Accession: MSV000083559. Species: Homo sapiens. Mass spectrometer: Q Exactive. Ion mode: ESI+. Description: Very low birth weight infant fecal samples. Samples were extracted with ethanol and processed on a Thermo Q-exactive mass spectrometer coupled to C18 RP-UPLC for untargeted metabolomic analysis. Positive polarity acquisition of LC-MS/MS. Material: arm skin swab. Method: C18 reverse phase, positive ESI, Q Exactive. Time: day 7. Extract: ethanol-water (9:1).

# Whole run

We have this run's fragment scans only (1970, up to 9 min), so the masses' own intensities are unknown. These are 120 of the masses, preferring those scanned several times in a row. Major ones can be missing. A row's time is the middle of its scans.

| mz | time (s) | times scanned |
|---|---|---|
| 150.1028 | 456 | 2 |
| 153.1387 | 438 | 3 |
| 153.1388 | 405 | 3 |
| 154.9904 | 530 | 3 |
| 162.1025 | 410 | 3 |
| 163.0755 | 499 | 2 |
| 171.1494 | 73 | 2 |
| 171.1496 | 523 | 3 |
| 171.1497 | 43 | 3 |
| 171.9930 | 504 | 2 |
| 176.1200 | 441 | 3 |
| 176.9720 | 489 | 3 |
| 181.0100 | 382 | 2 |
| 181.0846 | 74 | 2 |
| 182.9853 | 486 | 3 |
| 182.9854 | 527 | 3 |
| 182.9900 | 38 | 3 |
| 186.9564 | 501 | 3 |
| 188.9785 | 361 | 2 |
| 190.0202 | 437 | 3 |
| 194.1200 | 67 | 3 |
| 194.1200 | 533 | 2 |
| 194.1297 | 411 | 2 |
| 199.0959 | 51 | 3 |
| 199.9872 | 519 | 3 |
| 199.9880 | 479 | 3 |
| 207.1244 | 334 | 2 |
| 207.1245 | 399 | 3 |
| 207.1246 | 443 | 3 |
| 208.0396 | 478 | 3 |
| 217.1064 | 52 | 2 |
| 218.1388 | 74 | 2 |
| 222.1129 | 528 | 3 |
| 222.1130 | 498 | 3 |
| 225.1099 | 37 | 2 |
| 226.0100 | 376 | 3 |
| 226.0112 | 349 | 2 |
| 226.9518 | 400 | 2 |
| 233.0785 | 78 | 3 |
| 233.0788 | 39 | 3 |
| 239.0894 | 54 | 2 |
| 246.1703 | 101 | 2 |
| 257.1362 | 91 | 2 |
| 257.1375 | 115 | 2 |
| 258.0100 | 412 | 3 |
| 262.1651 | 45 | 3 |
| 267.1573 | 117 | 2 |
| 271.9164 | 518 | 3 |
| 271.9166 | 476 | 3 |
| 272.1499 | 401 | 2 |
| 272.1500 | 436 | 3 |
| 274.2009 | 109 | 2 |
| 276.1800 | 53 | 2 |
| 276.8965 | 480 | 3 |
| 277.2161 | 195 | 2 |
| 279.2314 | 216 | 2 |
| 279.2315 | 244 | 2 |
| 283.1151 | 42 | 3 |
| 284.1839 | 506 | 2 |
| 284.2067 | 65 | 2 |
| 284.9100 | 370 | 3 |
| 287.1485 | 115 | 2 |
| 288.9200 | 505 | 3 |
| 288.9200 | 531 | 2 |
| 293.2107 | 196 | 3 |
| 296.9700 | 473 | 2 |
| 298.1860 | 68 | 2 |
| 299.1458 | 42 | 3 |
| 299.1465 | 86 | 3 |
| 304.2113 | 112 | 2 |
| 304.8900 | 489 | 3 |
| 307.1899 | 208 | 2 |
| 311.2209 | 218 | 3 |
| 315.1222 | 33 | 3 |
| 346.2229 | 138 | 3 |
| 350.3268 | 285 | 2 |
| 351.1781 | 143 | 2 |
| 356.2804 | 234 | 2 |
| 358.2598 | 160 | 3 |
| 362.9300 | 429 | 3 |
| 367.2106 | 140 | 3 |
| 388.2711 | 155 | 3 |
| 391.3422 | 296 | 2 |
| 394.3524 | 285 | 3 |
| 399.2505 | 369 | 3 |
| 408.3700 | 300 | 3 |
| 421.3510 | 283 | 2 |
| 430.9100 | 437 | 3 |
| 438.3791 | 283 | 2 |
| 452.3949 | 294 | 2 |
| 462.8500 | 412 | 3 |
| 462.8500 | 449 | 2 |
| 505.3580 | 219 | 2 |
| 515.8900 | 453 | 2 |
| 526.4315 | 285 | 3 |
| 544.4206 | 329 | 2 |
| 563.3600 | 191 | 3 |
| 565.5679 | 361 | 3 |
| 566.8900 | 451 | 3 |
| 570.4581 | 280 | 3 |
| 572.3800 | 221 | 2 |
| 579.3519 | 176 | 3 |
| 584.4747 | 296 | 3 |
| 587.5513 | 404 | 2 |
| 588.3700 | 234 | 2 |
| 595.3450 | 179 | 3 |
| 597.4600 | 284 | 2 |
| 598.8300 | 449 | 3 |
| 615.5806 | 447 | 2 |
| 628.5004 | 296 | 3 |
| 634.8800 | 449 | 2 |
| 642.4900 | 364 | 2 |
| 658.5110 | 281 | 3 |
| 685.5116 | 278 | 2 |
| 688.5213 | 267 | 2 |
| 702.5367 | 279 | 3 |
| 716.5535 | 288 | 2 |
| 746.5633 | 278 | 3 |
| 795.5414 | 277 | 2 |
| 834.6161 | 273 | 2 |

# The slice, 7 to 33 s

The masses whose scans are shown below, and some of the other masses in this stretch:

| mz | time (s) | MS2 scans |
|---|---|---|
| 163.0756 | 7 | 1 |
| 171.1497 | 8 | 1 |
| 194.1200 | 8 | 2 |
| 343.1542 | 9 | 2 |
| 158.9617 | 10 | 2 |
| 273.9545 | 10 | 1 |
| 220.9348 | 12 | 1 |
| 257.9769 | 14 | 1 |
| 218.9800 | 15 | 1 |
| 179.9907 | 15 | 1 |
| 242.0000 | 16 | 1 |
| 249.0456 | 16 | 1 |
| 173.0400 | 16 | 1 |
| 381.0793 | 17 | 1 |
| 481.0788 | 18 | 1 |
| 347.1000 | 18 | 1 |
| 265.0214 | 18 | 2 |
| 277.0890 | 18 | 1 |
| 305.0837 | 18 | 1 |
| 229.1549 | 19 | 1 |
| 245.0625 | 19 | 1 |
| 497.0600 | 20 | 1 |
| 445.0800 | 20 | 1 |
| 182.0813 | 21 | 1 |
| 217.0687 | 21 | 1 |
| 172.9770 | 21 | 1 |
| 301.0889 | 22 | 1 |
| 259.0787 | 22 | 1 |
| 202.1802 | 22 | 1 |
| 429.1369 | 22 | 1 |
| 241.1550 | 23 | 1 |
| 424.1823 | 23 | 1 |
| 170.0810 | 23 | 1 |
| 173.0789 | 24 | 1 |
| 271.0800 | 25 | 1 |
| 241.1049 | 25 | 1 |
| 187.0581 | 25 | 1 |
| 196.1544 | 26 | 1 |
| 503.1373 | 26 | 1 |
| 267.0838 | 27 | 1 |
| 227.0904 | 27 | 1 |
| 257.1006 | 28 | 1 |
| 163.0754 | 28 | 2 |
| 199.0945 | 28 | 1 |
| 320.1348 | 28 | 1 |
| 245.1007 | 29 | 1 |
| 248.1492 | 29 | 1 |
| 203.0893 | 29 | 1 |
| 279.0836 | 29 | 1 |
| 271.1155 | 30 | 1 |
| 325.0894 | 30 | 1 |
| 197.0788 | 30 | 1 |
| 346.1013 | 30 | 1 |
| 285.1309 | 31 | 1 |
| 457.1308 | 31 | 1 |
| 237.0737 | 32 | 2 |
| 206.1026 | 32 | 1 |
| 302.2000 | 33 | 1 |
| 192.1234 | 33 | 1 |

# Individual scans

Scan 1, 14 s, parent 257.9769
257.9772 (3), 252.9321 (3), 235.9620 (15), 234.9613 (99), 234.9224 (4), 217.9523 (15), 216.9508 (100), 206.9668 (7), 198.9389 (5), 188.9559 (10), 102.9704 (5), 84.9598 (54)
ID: Reads as inorganic or metal-containing ion. Confidence 0.80.

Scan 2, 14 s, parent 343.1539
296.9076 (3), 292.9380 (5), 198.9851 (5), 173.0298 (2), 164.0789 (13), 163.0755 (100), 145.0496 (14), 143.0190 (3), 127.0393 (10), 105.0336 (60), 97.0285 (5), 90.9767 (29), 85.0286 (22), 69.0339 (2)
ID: [M+H]+ of C20H22O5; probably Di(propylene glycol) dibenzoate, CC(COCC(C)OC(=O)c1ccccc1)OC(=O)c1ccccc1 or a near isomer. Confidence 0.75. Likely class: Benzene and substituted derivatives.
Annotated peaks:
m/z 85.0286 C4H5O2+
m/z 97.0285 C5H5O2+
m/z 105.0336 C7H5O+
m/z 127.0393 C6H7O3+
m/z 145.0496 C6H9O4+ (loss of C14H14O)
m/z 163.0755 C10H11O2+ (loss of C10H12O3)
Structure candidates for C20H22O5 [M+H]+, most likely first:
Di(propylene glycol) dibenzoate, CC(COCC(C)OC(=O)c1ccccc1)OC(=O)c1ccccc1: 0.42
2-(2-benzoyloxypropoxy)propyl benzoate, CC(COC(=O)c1ccccc1)OCC(C)OC(=O)c1ccccc1: 0.18
2-(1-benzoyloxypropan-2-yloxy)propyl benzoate, CC(COC(=O)c1ccccc1)OC(C)COC(=O)c1ccccc1: 0.06
3-(3-benzoyloxypropoxy)propyl benzoate, O=C(OCCCOCCCOC(=O)c1ccccc1)c1ccccc1: 0.05
not listed: 0.29

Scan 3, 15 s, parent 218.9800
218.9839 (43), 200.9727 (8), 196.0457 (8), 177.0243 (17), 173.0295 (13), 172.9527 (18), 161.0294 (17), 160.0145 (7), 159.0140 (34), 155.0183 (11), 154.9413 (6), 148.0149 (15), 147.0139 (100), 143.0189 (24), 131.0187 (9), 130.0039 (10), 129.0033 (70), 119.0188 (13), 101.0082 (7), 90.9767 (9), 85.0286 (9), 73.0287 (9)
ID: Reads as inorganic or metal-containing ion. This scan alone may not settle the call. Confidence 0.78.

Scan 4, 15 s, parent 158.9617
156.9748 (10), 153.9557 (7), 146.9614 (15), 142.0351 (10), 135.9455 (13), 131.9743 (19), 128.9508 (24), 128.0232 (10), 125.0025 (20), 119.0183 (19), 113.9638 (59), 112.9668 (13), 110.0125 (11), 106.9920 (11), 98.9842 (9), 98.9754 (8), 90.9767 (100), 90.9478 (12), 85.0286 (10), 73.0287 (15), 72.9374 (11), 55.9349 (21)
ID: Reads as salt cluster ion. Confidence 0.80.

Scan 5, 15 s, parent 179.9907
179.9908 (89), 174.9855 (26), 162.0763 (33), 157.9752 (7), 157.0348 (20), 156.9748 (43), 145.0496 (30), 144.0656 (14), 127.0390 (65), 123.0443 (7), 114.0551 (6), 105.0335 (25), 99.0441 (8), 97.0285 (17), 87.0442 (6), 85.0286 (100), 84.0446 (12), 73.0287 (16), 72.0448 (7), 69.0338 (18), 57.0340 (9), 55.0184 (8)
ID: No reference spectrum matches. No confident formula. Fragments with one fitting formula: 55.0184 C3H3O+.

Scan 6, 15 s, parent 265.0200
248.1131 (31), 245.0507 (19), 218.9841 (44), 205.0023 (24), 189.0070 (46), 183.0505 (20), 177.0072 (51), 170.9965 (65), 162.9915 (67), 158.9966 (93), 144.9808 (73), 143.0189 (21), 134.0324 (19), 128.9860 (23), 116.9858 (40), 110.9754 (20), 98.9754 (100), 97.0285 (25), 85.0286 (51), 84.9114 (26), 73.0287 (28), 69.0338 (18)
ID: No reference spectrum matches. Ranked ion formulas (unconfirmed): C5H11N2NaO7P+, score 0.29. Fragments with one fitting formula: 73.0287 C3H5O2+.

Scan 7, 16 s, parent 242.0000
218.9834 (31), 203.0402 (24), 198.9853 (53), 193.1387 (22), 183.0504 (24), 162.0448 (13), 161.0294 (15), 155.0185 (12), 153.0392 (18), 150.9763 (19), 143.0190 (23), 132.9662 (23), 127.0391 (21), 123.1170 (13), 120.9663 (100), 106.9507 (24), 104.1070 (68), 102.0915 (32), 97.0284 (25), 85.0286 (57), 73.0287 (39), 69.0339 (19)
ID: Reads as inorganic or metal-containing ion. This scan alone may not settle the call. Confidence 0.78.

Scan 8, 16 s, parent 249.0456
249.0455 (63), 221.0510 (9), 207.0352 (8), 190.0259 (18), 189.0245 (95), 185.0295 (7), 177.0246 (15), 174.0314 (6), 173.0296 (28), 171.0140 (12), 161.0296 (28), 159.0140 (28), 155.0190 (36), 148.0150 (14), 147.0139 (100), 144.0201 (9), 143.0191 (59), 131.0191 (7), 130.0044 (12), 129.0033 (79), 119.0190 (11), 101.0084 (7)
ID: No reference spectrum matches. Ranked ion formulas (unconfirmed): C6H9N4O7+, score 0.12. Precursor loses C2H4O2 to 189.0245.

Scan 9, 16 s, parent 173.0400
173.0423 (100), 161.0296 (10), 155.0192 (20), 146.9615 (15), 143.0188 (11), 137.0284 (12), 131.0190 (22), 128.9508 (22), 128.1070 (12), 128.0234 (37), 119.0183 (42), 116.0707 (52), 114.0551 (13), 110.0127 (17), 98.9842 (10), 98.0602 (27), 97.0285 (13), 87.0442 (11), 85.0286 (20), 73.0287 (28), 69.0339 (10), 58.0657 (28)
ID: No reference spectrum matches. No confident formula. Fragments with one fitting formula: 114.0551 C5H8NO2+, 87.0442 C4H7O2+, 85.0286 C4H5O2+, 73.0287 C3H5O2+, 58.0657 C3H8N+.

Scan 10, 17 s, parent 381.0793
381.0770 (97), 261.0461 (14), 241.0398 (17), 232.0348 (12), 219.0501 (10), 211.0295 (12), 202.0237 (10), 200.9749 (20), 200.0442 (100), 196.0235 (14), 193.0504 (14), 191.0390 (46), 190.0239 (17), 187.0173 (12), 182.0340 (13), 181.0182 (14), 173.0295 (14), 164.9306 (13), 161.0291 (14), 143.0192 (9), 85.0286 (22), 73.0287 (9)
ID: Ion formula probably C15H18NaO10+. This scan alone may not settle the call. Confidence 0.78.
Annotated peaks:
m/z 73.0287 C3H5O2+
m/z 85.0286 C4H5O2+
m/z 193.0504 C10H9O4+ (loss of C5H9NaO6)
m/z 219.0501 C8H11O7+ (loss of C7H7NaO3)
m/z 381.0770 C15H18NaO10+ precursor

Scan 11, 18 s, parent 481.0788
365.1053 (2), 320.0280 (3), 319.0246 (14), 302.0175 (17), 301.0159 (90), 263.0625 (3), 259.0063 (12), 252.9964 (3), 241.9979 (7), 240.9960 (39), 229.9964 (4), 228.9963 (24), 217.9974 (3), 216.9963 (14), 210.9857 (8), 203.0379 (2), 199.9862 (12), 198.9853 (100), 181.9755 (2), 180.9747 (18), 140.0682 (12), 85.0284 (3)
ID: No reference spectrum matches. No confident formula. Precursor loses C6H10O5 to 319.0246, C6H12O6 to 301.0159.

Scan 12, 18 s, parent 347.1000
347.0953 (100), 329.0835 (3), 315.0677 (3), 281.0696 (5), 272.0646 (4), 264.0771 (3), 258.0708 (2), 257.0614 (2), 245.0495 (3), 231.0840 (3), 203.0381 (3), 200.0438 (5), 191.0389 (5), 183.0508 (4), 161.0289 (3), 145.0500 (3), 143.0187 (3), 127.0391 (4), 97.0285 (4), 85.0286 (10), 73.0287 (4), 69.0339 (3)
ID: Ion formula probably C14H19O10+. Possibly formed in the source.

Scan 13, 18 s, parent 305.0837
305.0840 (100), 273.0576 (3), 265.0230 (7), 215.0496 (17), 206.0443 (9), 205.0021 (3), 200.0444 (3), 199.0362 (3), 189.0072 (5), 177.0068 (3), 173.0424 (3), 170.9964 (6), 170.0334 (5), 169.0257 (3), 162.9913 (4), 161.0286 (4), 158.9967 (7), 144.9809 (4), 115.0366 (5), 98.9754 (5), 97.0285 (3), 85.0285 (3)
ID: Ion formula probably C10H18NaO9+. This scan alone may not settle the call.

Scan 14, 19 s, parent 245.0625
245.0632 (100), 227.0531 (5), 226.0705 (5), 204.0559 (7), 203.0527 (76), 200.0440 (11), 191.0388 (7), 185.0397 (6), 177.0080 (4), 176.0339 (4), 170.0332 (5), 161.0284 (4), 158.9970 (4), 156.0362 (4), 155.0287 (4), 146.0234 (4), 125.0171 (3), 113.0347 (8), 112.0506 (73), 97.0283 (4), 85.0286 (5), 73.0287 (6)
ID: Likely formula C8H14O7 ([M+Na]+, ion C8H14NaO7+). This scan alone may not settle the call. Confidence 0.79.
Annotated peaks:
m/z 73.0287 C3H5O2+ (loss of C5H9NaO5)
m/z 85.0286 C4H5O2+ (loss of C4H9NaO5)
m/z 97.0283 C5H5O2+
m/z 203.0527 C6H12NaO6+ (loss of C2H2O)
m/z 227.0531 C8H12NaO6+ (loss of H2O)
m/z 245.0632 C8H14NaO7+ precursor

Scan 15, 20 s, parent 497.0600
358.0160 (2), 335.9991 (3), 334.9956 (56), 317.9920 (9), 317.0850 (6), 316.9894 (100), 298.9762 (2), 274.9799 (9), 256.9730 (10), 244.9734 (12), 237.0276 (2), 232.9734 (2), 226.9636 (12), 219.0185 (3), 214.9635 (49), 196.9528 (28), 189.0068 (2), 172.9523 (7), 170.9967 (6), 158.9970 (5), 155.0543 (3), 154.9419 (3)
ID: Reads as inorganic or metal-containing ion. Confidence 0.80.

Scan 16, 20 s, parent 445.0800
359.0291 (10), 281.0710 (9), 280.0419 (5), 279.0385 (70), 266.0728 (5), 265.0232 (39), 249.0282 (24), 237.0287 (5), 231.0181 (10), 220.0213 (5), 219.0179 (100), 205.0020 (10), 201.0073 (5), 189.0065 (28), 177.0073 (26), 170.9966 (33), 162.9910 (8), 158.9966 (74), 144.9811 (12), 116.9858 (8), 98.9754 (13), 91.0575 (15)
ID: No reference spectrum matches. Ranked ion formulas (unconfirmed): C12H22N4O10PS+, score 0.09.

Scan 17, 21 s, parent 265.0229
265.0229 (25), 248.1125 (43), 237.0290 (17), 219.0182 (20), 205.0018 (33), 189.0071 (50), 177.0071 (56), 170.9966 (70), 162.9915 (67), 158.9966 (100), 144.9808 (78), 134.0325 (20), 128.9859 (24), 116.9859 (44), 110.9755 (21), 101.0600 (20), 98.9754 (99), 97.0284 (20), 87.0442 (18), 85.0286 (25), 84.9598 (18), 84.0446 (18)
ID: Likely calcium adduct ion: CaC7H13O8+. Confidence 0.97.

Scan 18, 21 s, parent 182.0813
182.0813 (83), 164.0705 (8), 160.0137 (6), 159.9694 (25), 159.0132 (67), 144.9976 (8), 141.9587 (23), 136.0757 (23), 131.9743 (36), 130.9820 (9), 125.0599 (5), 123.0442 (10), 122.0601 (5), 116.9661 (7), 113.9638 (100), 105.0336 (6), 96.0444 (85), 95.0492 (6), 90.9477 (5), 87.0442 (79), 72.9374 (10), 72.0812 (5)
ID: Ion formula probably C9H12NO3+.

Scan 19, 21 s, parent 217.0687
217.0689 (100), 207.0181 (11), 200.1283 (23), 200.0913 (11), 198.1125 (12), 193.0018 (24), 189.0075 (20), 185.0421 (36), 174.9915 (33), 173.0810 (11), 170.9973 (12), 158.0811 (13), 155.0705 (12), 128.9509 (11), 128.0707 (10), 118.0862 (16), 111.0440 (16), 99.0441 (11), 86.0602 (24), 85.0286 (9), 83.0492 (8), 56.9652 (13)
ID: Composition C7H14NaO6+; not identified further. This scan alone may not settle the call.

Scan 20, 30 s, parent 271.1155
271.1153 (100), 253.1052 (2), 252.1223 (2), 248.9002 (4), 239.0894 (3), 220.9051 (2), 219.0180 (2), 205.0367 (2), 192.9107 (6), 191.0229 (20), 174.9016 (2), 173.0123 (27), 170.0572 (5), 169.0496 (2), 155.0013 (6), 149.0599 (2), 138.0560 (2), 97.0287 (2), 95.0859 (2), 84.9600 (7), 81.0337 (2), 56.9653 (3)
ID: Ion formula probably C11H20NaO6+. This scan alone may not settle the call.

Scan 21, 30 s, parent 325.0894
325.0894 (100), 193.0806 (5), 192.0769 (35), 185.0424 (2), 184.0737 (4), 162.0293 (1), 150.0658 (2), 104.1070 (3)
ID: Ion formula probably C13H18NaO8+. Confidence 0.85.
Annotated peaks:
m/z 185.0424 C6H10NaO5+ (loss of C7H8O3)
m/z 325.0894 C13H18NaO8+ precursor

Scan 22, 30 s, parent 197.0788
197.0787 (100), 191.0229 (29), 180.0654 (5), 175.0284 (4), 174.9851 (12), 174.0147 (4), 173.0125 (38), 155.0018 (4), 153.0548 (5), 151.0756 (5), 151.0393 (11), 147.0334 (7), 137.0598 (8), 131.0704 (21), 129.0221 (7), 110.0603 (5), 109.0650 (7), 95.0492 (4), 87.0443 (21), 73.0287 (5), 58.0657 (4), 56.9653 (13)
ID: Ion formula probably C8H14NaO4+. This scan alone may not settle the call.

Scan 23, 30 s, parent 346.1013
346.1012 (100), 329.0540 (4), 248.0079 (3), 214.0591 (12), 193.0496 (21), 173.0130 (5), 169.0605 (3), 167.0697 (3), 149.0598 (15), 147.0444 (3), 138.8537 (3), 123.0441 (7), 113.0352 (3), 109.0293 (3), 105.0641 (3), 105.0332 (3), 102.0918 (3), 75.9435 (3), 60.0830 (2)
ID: Ion formula probably C14H17N3NaO6+. This ion alone may not settle the call. Confidence 0.80.
Annotated peaks:
m/z 102.0918 C5H12NO+
m/z 105.0332 C7H5O+
m/z 109.0293 C6H5O2+
m/z 123.0441 C7H7O2+
m/z 147.0444 C9H7O2+ (loss of C5H10N3NaO4)
m/z 149.0598 C9H9O2+ (loss of C5H8N3NaO4)
m/z 167.0697 C9H11O3+ (loss of C5H6N3NaO3)
m/z 169.0605 C7H9N2O3+ (loss of C7H8NNaO3)
m/z 193.0496 C10H9O4+ (loss of C4H8N3NaO2)
m/z 214.0591 C9H9N3NaO2+ (loss of C5H8O4)
m/z 346.1012 C14H17N3NaO6+ precursor

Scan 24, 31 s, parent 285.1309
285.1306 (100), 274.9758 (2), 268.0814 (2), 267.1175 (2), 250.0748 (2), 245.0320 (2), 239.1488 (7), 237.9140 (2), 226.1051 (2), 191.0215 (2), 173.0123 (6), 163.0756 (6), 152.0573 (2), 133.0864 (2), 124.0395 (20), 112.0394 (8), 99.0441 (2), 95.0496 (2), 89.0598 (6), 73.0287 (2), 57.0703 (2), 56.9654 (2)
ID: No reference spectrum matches. No confident formula. Fragments with one fitting formula: 112.0394 C5H6NO2+, 89.0598 C4H9O2+, 73.0287 C3H5O2+, 57.0703 C4H9+. Commonly read as 89.0598 (polyethylene glycol unit), though other structures fit.

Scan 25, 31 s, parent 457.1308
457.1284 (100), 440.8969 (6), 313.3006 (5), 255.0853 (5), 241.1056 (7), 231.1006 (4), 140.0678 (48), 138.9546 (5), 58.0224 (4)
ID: Composition C18H26NaO12+; not identified further. This ion alone may not settle the call.

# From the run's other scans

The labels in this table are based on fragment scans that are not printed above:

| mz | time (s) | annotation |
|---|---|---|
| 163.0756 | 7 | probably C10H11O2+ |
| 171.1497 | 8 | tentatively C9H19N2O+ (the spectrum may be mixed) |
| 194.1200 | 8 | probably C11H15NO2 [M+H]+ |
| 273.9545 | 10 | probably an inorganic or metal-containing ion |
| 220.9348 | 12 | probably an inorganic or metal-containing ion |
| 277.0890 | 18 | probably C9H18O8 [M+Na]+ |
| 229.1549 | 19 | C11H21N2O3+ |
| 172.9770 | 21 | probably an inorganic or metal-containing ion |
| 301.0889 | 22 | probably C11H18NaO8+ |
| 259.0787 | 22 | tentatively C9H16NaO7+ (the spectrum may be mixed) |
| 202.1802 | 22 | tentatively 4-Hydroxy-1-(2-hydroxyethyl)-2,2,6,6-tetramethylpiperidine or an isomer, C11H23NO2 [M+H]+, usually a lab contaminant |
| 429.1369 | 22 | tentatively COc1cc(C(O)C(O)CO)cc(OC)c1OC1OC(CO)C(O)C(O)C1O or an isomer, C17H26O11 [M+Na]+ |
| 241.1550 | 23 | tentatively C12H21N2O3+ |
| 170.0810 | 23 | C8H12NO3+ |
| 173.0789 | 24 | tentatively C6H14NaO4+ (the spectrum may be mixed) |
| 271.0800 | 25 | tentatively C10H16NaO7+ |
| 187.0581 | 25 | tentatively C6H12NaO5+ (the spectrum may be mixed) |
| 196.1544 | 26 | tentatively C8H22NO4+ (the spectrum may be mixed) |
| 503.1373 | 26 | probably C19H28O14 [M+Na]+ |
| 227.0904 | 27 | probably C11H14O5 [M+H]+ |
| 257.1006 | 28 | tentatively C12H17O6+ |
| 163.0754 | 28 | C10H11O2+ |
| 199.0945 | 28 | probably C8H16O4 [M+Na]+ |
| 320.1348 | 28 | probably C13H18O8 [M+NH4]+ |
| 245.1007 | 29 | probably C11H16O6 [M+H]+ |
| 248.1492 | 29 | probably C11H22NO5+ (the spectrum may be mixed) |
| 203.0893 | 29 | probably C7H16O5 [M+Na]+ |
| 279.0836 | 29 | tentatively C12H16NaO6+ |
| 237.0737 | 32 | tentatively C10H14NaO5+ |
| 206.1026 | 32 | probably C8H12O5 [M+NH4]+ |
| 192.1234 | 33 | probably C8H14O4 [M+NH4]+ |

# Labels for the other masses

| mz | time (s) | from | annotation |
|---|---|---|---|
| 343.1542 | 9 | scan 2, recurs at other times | likely Di(propylene glycol) dibenzoate or an isomer, C20H22O5 [M+H]+, usually a lab contaminant (perhaps background, or a peak's tail) |
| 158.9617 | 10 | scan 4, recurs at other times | probably a salt cluster ion (perhaps background, or a peak's tail) |
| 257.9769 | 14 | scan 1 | probably an inorganic or metal-containing ion |
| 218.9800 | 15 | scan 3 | probably an inorganic or metal-containing ion |
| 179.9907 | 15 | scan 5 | unlabelled |
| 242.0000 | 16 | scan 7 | probably an inorganic or metal-containing ion |
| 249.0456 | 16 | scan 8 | unlabelled |
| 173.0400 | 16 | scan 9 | unlabelled |
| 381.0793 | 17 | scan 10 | tentatively C15H18NaO10+ |
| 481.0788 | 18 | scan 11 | unlabelled |
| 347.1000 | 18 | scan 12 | tentatively C14H19O10+ |
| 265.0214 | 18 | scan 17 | probably a calcium adduct ion |
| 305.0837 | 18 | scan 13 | tentatively C10H18NaO9+ |
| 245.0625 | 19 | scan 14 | probably C8H14O7 [M+Na]+ |
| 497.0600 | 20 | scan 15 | probably an inorganic or metal-containing ion |
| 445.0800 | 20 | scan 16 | unlabelled |
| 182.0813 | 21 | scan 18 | tentatively C9H12NO3+ |
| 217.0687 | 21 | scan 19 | probably C7H14NaO6+ |
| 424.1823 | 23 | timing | probably [M+NH4]+ of the molecule that gives 429.1369 (C17H26O11) |
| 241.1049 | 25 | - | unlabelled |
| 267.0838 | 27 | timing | probably [M+Na]+ of the molecule that gives 245.1007 (C11H16O6) |
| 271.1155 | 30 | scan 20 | tentatively C11H20NaO6+ |
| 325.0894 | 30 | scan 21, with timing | probably [M+Na]+ of the molecule that gives 320.1348 (C13H18O8) |
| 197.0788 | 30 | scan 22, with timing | probably [M+Na]+ of the molecule that gives 192.1234 (C8H14O4) |
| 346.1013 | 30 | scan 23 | tentatively C14H17N3NaO6+ |
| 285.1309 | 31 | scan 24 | unlabelled |
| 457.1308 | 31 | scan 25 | probably C18H26NaO12+ |
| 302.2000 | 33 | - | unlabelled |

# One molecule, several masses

- At 22 s, 2 masses probably come from one molecule, tentatively COc1cc(C(O)C(O)CO)cc(OC)c1OC1OC(CO)C(O)C(O)C1O or an isomer (C17H26O11): 429.1369 [M+Na]+ and 424.1823 [M+NH4]+.
- At 28 s, 2 masses probably come from one molecule, C13H18O8: 320.1348 [M+NH4]+ and 325.0894 [M+Na]+.
- At 29 s, 2 masses probably come from one molecule, C11H16O6: 245.1007 [M+H]+ and 267.0838 [M+Na]+.
- At 33 s, 2 masses probably come from one molecule, C8H14O4: 192.1234 [M+NH4]+ and 197.0788 [M+Na]+.